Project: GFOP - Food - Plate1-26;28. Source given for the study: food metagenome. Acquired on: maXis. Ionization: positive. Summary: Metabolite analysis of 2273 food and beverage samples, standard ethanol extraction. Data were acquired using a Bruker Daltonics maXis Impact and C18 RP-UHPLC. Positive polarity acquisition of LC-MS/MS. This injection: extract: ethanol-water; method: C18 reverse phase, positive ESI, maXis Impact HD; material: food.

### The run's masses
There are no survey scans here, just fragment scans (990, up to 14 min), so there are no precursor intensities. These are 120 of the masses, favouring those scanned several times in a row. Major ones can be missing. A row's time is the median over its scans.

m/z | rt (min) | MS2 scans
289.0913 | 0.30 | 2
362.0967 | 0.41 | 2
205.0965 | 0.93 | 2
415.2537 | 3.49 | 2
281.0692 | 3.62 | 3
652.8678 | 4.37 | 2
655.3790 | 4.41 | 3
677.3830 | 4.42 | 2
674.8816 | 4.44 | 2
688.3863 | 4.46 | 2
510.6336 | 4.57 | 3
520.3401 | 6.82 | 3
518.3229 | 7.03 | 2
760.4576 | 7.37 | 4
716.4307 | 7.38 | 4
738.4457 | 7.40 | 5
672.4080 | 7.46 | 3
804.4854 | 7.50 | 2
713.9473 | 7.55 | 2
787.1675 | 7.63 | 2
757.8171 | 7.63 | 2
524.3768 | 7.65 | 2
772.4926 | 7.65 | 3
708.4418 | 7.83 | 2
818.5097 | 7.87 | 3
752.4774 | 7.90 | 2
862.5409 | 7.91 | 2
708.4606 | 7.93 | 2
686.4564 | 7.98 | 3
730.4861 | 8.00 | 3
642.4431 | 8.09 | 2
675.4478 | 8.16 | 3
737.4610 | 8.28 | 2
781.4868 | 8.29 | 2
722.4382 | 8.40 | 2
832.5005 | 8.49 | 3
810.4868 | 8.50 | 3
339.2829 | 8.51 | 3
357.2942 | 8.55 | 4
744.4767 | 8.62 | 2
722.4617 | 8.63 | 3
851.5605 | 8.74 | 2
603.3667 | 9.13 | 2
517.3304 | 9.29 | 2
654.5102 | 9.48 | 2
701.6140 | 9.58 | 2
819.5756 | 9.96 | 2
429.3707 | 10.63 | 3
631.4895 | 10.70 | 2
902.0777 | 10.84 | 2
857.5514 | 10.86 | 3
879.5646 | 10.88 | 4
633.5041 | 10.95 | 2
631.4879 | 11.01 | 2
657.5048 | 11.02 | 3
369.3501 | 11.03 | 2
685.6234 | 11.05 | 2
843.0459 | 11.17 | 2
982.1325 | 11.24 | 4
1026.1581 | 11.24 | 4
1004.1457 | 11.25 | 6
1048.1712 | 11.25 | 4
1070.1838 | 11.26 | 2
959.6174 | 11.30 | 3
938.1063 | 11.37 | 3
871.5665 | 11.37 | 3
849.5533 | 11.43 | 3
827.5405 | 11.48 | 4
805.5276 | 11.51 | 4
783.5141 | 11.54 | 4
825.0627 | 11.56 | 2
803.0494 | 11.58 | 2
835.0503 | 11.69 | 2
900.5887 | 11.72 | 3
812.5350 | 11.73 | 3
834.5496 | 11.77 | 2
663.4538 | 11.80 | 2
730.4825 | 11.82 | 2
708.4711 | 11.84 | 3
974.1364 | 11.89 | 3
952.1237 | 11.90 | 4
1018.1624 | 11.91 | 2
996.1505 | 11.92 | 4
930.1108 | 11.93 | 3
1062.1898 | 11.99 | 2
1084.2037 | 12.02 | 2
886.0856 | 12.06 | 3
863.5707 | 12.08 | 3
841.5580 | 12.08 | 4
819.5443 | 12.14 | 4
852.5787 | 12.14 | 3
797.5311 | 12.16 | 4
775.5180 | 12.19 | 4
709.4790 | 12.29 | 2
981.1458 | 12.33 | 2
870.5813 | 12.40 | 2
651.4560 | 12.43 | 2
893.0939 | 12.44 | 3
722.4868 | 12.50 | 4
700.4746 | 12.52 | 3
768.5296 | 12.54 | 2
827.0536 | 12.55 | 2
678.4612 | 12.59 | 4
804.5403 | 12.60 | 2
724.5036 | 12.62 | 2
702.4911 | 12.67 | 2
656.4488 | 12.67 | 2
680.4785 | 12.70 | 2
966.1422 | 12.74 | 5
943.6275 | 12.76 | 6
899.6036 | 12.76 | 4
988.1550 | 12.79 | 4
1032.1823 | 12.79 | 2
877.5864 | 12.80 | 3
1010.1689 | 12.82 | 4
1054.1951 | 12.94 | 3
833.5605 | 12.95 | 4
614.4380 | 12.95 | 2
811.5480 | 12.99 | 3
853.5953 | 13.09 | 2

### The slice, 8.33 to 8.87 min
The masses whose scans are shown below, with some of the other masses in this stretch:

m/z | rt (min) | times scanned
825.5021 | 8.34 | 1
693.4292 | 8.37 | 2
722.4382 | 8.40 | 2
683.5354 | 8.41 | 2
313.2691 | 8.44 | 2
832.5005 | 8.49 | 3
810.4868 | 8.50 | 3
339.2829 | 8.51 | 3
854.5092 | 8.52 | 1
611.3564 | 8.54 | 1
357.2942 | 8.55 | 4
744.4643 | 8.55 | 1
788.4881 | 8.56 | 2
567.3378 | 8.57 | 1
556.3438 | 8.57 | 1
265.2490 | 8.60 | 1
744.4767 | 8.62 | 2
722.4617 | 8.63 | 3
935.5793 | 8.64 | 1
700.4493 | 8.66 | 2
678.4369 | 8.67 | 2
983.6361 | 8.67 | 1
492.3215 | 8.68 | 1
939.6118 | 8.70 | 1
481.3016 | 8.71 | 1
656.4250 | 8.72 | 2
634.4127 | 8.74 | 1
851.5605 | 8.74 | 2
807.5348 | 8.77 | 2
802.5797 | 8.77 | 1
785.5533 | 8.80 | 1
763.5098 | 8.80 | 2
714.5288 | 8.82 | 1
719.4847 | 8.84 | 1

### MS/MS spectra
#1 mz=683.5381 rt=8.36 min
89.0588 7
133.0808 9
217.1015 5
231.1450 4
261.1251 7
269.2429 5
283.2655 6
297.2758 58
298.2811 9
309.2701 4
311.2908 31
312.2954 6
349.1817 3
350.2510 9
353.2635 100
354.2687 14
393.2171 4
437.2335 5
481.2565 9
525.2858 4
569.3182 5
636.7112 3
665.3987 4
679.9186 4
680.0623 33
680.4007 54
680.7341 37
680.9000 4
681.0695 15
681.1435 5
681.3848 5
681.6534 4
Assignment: Ion formula probably C38H76NaO8+. This scan alone may not settle the call. Much of the strong signal is not assigned to this ion.

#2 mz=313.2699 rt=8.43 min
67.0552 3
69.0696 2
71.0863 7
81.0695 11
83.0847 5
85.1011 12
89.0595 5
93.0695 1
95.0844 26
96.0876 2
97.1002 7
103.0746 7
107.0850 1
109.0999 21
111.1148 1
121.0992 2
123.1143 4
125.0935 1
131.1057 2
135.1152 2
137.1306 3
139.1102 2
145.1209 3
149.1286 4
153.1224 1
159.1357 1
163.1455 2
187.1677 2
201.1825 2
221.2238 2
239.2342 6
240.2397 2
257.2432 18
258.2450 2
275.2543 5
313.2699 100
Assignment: A weak lead: MG 16:0, C19H38O4, [M+H-H2O]+.
Annotated peaks:
  67.0552 C5H7+
  69.0696 C5H9+
  71.0863 C5H11+
  81.0695 C6H9+
  83.0847 C6H11+
  85.1011 C6H13+
  93.0695 C7H9+
  95.0844 C7H11+
  97.1002 C7H13+
  103.0746 C5H11O2+
  107.0850 C8H11+
  109.0999 C8H13+
  131.1057 C7H15O2+
  135.1152 C10H15+
  137.1306 C10H17+
  139.1102 C9H15O+
  145.1209 C8H17O2+
  187.1677 C11H23O2+
  221.2238 C16H29+ (C3H8O3 lost)
  239.2342 C16H31O+ (C3H6O2 lost)
  313.2699 C19H37O3+ precursor

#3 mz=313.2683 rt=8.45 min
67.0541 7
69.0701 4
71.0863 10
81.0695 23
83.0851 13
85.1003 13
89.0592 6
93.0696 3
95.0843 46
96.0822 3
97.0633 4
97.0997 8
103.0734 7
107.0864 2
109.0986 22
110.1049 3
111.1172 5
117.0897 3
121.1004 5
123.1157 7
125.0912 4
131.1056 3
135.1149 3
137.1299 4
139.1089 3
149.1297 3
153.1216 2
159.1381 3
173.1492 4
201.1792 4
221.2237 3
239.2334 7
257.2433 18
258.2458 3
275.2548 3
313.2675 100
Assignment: Small ions: 111.1172 C8H15+, 97.0997 C7H13+, 96.0822 C6H10N+, 89.0592 C4H9O2+, 85.1003 C6H13+, 83.0851 C6H11+, 71.0863 C5H11+, 69.0701 C5H9+, 67.0541 C5H7+. No confident formula. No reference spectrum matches.

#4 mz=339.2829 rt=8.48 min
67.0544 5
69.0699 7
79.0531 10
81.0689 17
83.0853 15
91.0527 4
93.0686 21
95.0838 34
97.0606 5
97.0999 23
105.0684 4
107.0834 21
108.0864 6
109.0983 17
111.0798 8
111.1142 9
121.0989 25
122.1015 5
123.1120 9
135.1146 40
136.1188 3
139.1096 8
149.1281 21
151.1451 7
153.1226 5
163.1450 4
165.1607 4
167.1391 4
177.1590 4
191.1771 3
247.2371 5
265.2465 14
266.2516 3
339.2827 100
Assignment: Ion formula probably C21H40OP+. May be an in-source fragment.

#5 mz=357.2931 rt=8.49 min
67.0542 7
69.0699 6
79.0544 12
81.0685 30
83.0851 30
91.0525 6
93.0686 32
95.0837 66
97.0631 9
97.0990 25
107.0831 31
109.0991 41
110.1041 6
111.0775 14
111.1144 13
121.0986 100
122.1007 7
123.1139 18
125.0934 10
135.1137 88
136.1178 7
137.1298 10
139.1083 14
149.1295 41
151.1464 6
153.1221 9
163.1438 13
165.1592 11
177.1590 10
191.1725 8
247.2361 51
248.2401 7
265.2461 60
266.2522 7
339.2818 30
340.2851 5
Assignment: Mass differences fit H2O to 339.2818. Small ions: 83.0851 C6H11+, 79.0544 C6H7+, 69.0699 C5H9+, 67.0542 C5H7+. No confident formula. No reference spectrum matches.

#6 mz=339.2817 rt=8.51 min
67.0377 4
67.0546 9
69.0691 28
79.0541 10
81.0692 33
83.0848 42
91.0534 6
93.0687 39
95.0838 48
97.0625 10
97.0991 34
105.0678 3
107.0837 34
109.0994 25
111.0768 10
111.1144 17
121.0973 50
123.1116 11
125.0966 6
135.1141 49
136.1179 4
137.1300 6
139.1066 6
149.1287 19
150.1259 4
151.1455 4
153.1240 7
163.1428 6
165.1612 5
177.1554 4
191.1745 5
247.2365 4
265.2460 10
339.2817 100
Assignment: Small ions: 163.1428 C7H19N2O2+, 83.0848 C6H11+, 79.0541 C6H7+, 69.0691 C5H9+, 67.0546 C5H7+. No confident formula. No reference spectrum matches.

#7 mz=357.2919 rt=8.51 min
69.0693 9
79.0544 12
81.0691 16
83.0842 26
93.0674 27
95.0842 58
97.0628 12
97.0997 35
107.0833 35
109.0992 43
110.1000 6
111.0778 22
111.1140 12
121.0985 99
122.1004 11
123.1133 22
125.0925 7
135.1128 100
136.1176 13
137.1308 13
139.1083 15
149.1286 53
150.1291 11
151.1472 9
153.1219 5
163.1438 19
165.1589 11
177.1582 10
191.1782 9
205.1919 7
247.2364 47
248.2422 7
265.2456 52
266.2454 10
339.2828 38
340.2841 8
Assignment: Mass differences fit H2O to 339.2828. Small ions: 97.0997 C7H13+, 83.0842 C6H11+, 79.0544 C6H7+, 69.0693 C5H9+. No confident formula. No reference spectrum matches.

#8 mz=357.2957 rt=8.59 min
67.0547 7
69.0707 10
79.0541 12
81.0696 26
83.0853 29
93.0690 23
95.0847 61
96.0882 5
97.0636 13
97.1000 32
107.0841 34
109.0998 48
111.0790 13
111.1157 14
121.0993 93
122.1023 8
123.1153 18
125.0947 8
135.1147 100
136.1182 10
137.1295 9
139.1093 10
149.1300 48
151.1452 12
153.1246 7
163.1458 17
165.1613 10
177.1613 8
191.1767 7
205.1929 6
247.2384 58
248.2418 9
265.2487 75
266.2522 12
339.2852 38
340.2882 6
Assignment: Ion formula probably C21H41O4+. This ion alone may not settle the call. Much of the strong signal is not assigned to this ion.

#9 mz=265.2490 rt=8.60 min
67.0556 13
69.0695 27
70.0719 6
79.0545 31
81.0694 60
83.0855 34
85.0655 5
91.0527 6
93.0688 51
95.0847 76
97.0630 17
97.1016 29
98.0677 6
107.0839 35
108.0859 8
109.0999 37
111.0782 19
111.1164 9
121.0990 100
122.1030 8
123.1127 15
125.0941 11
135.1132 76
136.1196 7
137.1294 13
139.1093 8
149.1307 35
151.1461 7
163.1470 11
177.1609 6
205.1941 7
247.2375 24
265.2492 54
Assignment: Composition C18H33O+; not identified further.
Annotated peaks:
  67.0556 C5H7+
  69.0695 C5H9+
  79.0545 C6H7+
  81.0694 C6H9+
  83.0855 C6H11+
  85.0655 C5H9O+
  91.0527 C7H7+
  93.0688 C7H9+
  95.0847 C7H11+
  97.0630 C6H9O+
  97.1016 C7H13+
  107.0839 C8H11+
  109.0999 C8H13+
  111.1164 C8H15+
  149.1307 C11H17+
  163.1470 C12H19+
  205.1941 C15H25+ (C3H8O lost)
  265.2492 C18H33O+ precursor

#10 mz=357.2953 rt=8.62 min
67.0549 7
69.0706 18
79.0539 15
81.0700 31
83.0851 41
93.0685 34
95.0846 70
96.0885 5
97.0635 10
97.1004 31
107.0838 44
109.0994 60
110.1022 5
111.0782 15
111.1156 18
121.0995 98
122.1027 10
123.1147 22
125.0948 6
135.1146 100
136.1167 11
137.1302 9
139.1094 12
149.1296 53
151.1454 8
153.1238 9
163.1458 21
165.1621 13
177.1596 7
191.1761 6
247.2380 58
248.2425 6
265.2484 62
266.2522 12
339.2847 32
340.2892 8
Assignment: Composition C21H41O4+; not identified further.

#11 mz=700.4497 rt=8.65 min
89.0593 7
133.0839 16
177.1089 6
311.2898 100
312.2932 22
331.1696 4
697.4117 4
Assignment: Ion formula probably C35H68NNaO9P+. This scan alone may not settle the call. Much of the strong signal is not assigned to this ion.

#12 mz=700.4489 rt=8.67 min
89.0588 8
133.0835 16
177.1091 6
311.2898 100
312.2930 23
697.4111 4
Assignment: Ion formula probably C35H68NNaO9P+. This scan alone may not settle the call. Much of the strong signal is not assigned to this ion.

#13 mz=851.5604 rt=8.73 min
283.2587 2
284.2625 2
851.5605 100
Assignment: Ion formula probably C42H84NaO15+. This ion alone may not settle the call.

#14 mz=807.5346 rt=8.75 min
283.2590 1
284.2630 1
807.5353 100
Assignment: Ion formula probably C44H81KO8P+. This ion alone may not settle the call.

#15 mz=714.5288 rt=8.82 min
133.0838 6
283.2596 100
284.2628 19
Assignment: Ion formula probably C36H76NO12+. This scan alone may not settle the call. Much of the strong signal is not assigned to this ion.

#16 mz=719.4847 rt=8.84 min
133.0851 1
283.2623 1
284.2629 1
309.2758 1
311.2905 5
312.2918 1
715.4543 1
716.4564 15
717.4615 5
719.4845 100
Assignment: Ion formula probably C36H72NaO12+. This ion alone may not settle the call.

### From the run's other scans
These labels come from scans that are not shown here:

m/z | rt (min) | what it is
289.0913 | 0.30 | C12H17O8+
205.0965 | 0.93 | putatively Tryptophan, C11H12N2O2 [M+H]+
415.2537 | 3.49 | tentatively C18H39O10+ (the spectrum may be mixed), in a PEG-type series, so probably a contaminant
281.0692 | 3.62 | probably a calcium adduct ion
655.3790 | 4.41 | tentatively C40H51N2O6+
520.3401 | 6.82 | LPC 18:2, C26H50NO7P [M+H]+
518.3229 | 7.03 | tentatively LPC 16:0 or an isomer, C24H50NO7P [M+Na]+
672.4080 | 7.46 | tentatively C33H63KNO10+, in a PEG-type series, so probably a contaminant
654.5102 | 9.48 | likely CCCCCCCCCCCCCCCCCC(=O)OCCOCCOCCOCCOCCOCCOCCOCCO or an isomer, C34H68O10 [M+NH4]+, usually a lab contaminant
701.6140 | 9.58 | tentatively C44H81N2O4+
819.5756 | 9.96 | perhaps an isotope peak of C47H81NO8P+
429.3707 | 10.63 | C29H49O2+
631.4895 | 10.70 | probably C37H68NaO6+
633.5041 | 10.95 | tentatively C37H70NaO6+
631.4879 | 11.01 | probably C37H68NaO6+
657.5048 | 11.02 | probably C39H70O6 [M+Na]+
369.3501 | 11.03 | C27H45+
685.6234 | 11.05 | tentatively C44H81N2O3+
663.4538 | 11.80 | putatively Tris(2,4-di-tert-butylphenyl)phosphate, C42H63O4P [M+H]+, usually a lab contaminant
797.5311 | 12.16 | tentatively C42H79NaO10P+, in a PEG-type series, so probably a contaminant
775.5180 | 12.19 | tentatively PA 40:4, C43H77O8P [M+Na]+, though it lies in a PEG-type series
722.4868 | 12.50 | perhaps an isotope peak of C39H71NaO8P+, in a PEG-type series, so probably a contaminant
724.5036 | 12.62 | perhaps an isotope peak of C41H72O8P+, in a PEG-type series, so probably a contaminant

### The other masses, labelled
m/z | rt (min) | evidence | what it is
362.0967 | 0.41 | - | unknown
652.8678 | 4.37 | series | probably an ethoxylated polymer, in a series with steps of C2H4O
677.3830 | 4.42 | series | probably an ethoxylated polymer, in a series with steps of C2H4O
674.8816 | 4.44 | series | probably an ethoxylated polymer, in a series with steps of C2H4O
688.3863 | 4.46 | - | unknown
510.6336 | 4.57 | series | probably an ethoxylated polymer, in a series with steps of C2H4O
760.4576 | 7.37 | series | probably an ethoxylated polymer, in a series with steps of C2H4O
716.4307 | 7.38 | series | probably an ethoxylated polymer, in a series with steps of C2H4O
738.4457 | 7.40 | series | probably an ethoxylated polymer, in a series with steps of C2H4O
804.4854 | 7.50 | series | probably an ethoxylated polymer, in a series with steps of C2H4O
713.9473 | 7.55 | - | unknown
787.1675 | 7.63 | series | probably an ethoxylated polymer, in a series with steps of C2H4O
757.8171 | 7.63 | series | probably an ethoxylated polymer, in a series with steps of C2H4O
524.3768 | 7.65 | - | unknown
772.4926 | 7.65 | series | probably an ethoxylated polymer, in a series with steps of C2H4O
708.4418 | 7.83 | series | probably an ethoxylated polymer, in a series with steps of C2H4O
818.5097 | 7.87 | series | probably an ethoxylated polymer, in a series with steps of C2H4O
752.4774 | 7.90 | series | probably an ethoxylated polymer, in a series with steps of C2H4O
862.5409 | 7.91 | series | probably an ethoxylated polymer, in a series with steps of C2H4O
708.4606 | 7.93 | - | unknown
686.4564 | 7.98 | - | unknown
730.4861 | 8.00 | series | probably an ethoxylated polymer, in a series with steps of C2H4O
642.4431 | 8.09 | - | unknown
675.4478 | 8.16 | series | probably an ethoxylated polymer, in a series with steps of C2H4O
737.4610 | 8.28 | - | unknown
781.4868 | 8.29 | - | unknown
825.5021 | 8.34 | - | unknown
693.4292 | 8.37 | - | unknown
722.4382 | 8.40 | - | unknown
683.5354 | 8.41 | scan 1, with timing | probably [2M+Na]+ of the molecule that gives 313.2691 (tentatively MG 16:0)
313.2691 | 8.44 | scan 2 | tentatively MG 16:0, C19H38O4 [M+H-H2O]+
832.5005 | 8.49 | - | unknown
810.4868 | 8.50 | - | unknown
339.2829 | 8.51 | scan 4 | tentatively C21H40OP+
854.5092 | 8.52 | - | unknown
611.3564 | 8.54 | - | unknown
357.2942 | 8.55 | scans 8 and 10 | tentatively C21H41O4+ (the spectrum may be mixed)
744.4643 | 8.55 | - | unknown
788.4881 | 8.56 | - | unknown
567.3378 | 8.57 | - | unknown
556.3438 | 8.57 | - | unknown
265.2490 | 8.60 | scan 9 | C18H33O+
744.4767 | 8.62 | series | probably an ethoxylated polymer, in a series with steps of C2H4O
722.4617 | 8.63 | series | probably an ethoxylated polymer, in a series with steps of C2H4O
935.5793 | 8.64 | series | probably an ethoxylated polymer, in a series with steps of C2H4O
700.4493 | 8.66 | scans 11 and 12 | tentatively C35H68NNaO9P+ (the spectrum may be mixed), in a PEG-type series, so probably a contaminant
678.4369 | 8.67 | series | probably an ethoxylated polymer, in a series with steps of C2H4O
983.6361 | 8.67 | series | probably an ethoxylated polymer, in a series with steps of C2H4O
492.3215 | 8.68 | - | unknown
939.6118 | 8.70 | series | probably an ethoxylated polymer, in a series with steps of C2H4O
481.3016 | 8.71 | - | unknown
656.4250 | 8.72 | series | probably an ethoxylated polymer, in a series with steps of C2H4O
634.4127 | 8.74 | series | probably an ethoxylated polymer, in a series with steps of C2H4O
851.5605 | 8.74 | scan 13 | tentatively C42H84NaO15+, in a PEG-type series, so probably a contaminant
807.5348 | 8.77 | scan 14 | tentatively C44H81KO8P+, in a PEG-type series, so probably a contaminant
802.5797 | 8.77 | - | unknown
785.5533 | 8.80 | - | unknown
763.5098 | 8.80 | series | probably an ethoxylated polymer, in a series with steps of C2H4O
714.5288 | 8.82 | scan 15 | tentatively C36H76NO12+ (the spectrum may be mixed)
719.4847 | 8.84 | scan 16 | tentatively C36H72NaO12+, in a PEG-type series, so probably a contaminant
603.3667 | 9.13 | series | probably an ethoxylated polymer, in a series with steps of C2H4O
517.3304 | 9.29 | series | probably an ethoxylated polymer, in a series with steps of C2H4O
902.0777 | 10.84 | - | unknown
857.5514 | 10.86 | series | probably an ethoxylated polymer, in a series with steps of C2H4O
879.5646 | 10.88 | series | probably an ethoxylated polymer, in a series with steps of C2H4O
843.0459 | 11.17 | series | probably an ethoxylated polymer, in a series with steps of C2H4O
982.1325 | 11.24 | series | probably an ethoxylated polymer, in a series with steps of C2H4O
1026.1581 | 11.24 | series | probably an ethoxylated polymer, in a series with steps of C2H4O
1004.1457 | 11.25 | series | probably an ethoxylated polymer, in a series with steps of C2H4O
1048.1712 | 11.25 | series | probably an ethoxylated polymer, in a series with steps of C2H4O
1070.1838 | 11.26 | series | probably an ethoxylated polymer, in a series with steps of C2H4O
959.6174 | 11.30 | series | probably an ethoxylated polymer, in a series with steps of C2H4O
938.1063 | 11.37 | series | probably an ethoxylated polymer, in a series with steps of C2H4O
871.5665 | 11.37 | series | probably an ethoxylated polymer, in a series with steps of C2H4O
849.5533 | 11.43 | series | probably an ethoxylated polymer, in a series with steps of C2H4O
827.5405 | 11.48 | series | probably an ethoxylated polymer, in a series with steps of C2H4O
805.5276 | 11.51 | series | probably an ethoxylated polymer, in a series with steps of C2H4O
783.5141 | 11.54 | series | probably an ethoxylated polymer, in a series with steps of C2H4O
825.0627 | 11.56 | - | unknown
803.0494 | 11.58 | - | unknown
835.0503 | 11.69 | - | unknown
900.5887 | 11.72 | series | probably an ethoxylated polymer, in a series with steps of C2H4O
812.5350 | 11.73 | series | probably an ethoxylated polymer, in a series with steps of C2H4O
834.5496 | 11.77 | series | probably an ethoxylated polymer, in a series with steps of C2H4O
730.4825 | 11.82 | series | probably an ethoxylated polymer, in a series with steps of C2H4O
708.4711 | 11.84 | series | probably an ethoxylated polymer, in a series with steps of C2H4O
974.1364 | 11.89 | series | probably an ethoxylated polymer, in a series with steps of C2H4O
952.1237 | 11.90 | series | probably an ethoxylated polymer, in a series with steps of C2H4O
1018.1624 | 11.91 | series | probably an ethoxylated polymer, in a series with steps of C2H4O
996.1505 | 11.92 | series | probably an ethoxylated polymer, in a series with steps of C2H4O
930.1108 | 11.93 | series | probably an ethoxylated polymer, in a series with steps of C2H4O
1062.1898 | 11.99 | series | probably an ethoxylated polymer, in a series with steps of C2H4O
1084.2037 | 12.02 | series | probably an ethoxylated polymer, in a series with steps of C2H4O
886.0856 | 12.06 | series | probably an ethoxylated polymer, in a series with steps of C2H4O
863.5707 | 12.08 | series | probably an ethoxylated polymer, in a series with steps of C2H4O
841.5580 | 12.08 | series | probably an ethoxylated polymer, in a series with steps of C2H4O
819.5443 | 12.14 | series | probably an ethoxylated polymer, in a series with steps of C2H4O
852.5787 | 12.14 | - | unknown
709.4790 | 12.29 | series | probably an ethoxylated polymer, in a series with steps of C2H4O
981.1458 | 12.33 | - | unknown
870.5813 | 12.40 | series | probably an ethoxylated polymer, in a series with steps of C2H4O
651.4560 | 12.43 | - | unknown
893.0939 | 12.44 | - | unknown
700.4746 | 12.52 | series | probably an ethoxylated polymer, in a series with steps of C2H4O
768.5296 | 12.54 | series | probably an ethoxylated polymer, in a series with steps of C2H4O
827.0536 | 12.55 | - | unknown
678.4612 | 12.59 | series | probably an ethoxylated polymer, in a series with steps of C2H4O
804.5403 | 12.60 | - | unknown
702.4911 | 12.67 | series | probably an ethoxylated polymer, in a series with steps of C2H4O
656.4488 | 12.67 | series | probably an ethoxylated polymer, in a series with steps of C2H4O
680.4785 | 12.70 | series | probably an ethoxylated polymer, in a series with steps of C2H4O
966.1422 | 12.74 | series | probably an ethoxylated polymer, in a series with steps of C2H4O
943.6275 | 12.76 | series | probably an ethoxylated polymer, in a series with steps of C2H4O
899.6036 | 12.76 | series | probably an ethoxylated polymer, in a series with steps of C2H4O
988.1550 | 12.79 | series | probably an ethoxylated polymer, in a series with steps of C2H4O
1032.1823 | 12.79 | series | probably an ethoxylated polymer, in a series with steps of C2H4O
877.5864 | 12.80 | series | probably an ethoxylated polymer, in a series with steps of C2H4O
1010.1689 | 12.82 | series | probably an ethoxylated polymer, in a series with steps of C2H4O
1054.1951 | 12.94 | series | probably an ethoxylated polymer, in a series with steps of C2H4O
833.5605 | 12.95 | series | probably an ethoxylated polymer, in a series with steps of C2H4O
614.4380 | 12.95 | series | probably an ethoxylated polymer, in a series with steps of C2H4O
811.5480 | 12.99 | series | probably an ethoxylated polymer, in a series with steps of C2H4O
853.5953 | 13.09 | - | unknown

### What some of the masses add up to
- At 8.44 min, 2 masses probably come from one molecule, tentatively MG 16:0 (C19H38O4): 313.2691 [M+H-H2O]+ and 683.5354 [2M+Na]+.